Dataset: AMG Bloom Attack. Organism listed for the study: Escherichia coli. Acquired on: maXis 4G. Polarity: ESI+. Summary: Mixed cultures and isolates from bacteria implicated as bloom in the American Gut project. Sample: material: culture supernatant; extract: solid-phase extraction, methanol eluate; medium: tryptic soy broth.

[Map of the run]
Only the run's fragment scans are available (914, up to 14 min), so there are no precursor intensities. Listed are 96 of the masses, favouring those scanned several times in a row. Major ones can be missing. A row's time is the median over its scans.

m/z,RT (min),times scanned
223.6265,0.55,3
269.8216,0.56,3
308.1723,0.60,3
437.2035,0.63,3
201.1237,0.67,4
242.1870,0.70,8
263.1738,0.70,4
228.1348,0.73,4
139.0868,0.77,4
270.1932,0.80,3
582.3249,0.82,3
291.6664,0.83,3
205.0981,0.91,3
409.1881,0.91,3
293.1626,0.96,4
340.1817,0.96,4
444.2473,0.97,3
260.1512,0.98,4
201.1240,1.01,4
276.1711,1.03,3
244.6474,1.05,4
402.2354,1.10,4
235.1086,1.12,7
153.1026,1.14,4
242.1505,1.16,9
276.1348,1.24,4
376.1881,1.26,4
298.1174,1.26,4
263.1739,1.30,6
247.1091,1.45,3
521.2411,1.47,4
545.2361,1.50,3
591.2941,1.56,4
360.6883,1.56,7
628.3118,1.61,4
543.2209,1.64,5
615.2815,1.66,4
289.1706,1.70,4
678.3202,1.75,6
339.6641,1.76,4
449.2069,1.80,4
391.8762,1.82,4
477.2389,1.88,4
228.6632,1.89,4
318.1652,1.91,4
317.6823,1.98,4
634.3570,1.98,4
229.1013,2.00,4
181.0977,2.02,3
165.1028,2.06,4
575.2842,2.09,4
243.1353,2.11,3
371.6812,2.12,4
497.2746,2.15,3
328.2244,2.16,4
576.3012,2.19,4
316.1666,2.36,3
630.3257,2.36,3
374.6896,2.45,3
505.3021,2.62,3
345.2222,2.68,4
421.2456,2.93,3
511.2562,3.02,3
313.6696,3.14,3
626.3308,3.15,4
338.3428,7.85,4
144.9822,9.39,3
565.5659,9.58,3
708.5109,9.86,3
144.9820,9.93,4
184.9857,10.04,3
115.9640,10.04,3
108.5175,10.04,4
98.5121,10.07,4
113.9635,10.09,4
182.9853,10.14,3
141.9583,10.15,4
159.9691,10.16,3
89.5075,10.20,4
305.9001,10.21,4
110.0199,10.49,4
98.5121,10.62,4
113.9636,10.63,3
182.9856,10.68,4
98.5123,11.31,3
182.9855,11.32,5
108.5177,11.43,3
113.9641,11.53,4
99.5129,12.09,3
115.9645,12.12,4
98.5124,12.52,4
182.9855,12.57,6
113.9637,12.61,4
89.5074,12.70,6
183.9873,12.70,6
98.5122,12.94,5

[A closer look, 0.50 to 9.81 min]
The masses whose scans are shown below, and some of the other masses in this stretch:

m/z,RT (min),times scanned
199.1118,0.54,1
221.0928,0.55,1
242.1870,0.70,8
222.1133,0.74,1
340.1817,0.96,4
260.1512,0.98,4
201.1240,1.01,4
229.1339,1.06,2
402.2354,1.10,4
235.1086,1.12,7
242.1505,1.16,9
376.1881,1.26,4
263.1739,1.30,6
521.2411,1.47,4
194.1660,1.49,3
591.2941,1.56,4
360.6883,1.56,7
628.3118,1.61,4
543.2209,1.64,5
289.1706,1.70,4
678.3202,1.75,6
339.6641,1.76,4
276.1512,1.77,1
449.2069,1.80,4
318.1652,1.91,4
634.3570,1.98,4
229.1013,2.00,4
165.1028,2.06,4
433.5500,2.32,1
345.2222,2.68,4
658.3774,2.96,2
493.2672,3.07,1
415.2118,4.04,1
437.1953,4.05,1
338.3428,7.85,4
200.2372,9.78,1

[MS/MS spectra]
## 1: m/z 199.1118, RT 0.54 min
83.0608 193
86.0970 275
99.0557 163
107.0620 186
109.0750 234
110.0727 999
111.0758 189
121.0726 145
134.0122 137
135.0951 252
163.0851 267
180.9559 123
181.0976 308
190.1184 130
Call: Neutral losses: CH2O2 + H2O to 135.0951. Formula: undetermined. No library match.

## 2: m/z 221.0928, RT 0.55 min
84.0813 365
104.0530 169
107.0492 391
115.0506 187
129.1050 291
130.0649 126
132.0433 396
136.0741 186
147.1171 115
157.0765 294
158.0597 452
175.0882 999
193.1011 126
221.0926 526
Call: C11H13N2O3+; most likely C11H12N2O3 as [M+H]+. No structure assigned.
Peak formulas, by exact mass: 221.0926 = precursor | 158.0597 = C10H8NO+ loss of CH5NO2 | 157.0765 = C10H9N2+ loss of CH2O2 + H2O | 136.0741 = C8H10NO+ loss of C3H3NO2 | 132.0433 = C8H6NO+ loss of C3H7NO2 | 130.0649 = C9H8N+ loss of C2H5NO3 | 115.0506 = C4H7N2O2+ | 107.0492 = C7H7O+ | 84.0813 = C5H10N+
Structure candidates for C11H12N2O3 [M+H]+, most likely first: Oxindolylalanine, NC(CC1C(=O)Nc2ccccc21)C(=O)O (0.19) | O=C1CNC(=O)C(Cc2ccc(O)cc2)N1 (0.03) | not listed (0.78)

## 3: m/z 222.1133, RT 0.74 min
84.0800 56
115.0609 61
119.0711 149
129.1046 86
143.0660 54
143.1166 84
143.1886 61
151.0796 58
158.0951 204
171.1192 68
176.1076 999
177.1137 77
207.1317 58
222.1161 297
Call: C12H16NO3+; most likely C12H15NO3 as [M+H]+. No structure assigned.
Peak formulas, by exact mass: 176.1076 = C11H14NO+ loss of CH2O2 | 158.0951 = C11H12N+ loss of CH2O2 + H2O | 119.0711 = C5H11O3+ | 84.0800 = C5H10N+

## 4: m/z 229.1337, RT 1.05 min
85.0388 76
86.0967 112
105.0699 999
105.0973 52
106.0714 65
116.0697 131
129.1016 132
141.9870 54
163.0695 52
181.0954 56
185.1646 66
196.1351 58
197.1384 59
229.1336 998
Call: Best ion formula, uncertain: C14H17N2O+.
Peak formulas, by exact mass: 229.1336 = precursor | 129.1016 = C6H13N2O+ | 105.0699 = C8H9+ | 86.0967 = C5H12N+ | 85.0388 = C3H5N2O+

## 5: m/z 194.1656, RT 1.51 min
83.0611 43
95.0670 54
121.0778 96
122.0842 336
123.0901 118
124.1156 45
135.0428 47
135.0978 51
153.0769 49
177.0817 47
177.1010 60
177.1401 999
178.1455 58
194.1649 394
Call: Composition C11H20N3+; not identified further. A better scan would help confirm this.

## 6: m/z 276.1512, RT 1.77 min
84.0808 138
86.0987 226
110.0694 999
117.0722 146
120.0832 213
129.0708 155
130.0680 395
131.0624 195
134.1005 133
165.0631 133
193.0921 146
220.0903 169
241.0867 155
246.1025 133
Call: Small ions: 84.0808 C5H10N+. Formula: undetermined. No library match.

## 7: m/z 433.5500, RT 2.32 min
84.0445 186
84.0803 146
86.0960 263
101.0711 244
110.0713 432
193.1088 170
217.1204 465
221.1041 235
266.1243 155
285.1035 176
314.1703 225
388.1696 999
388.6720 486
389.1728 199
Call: Small ions: 101.0711 C4H9N2O+, 86.0960 C5H12N+, 84.0803 C5H10N+, 84.0445 C4H6NO+. Formula: undetermined. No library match.

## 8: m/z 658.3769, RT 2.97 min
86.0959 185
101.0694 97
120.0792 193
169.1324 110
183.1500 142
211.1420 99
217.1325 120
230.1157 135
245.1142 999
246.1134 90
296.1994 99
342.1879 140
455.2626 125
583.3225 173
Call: Small ions: 101.0694 C4H9N2O+, 86.0959 C5H12N+. Formula: undetermined. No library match.

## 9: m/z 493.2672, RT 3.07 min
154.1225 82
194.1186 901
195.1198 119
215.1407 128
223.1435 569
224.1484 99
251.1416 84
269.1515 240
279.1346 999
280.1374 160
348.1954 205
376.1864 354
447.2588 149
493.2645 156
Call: C24H37N4O7+; most likely C24H36N4O7 as [M+H]+. No structure assigned.
Peak formulas, by exact mass: 493.2645 = precursor | 447.2588 = C23H35N4O5+ loss of CH2O2 | 376.1864 = C19H26N3O5+ | 348.1954 = C23H26NO2+ | 279.1346 = C14H19N2O4+ | 251.1416 = C18H19O+ | 223.1435 = C12H19N2O2+ | 194.1186 = C11H16NO2+ | 154.1225 = C9H16NO+

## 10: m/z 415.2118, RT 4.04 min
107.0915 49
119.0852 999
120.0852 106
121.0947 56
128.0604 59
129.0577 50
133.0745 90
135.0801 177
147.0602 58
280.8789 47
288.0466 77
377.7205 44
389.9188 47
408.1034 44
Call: C24H31O6+; most likely C24H30O6 as [M+H]+. No structure assigned.
Peak formulas, by exact mass: 135.0801 = C9H11O+ | 119.0852 = C9H11+

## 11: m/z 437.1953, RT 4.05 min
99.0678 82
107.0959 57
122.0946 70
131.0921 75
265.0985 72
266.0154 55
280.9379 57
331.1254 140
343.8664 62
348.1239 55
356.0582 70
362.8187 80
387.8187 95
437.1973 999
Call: Appears at about the same time as scan 10, and the two masses fit one molecule, C24H30O6, as [M+H]+ there and [M+Na]+ here. The ion is then C24H30NaO6+.

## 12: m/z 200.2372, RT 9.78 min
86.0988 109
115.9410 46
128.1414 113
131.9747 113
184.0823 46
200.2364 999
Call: Best ion formula, uncertain: C13H30N+.

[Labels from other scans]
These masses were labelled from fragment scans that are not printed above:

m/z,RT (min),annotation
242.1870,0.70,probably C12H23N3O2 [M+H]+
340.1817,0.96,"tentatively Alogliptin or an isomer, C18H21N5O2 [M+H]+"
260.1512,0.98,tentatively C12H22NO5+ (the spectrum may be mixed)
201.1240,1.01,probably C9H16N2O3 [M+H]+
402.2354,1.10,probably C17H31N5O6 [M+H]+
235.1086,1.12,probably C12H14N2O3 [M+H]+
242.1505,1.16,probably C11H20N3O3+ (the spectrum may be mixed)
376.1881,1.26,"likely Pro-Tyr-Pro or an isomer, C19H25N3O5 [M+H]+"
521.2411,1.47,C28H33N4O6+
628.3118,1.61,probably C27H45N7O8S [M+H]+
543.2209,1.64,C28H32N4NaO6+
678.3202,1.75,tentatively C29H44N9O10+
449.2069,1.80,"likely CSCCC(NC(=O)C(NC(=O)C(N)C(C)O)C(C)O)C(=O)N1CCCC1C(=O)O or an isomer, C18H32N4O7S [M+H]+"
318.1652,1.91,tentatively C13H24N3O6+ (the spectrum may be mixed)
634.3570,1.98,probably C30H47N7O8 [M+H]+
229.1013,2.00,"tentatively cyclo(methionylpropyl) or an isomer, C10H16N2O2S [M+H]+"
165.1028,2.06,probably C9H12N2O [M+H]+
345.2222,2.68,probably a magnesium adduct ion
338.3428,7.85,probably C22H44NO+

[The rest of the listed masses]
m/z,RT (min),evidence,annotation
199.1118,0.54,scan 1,unknown
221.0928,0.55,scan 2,probably C11H12N2O3 [M+H]+
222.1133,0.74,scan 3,probably C12H15NO3 [M+H]+
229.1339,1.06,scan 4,tentatively C14H17N2O+
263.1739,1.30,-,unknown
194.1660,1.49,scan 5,probably C11H20N3+
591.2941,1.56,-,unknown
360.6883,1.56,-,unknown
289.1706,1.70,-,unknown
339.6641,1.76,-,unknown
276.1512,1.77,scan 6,unknown
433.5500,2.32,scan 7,unknown
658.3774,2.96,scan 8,unknown
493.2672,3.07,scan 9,probably C24H36N4O7 [M+H]+
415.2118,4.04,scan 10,probably C24H30O6 [M+H]+
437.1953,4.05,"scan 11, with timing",probably [M+Na]+ of the molecule that gives 415.2118 (C24H30O6)
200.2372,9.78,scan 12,tentatively C13H30N+

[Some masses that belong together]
- At 4.04 min, 2 masses probably come from one molecule, C24H30O6: 415.2118 [M+H]+ and 437.1953 [M+Na]+.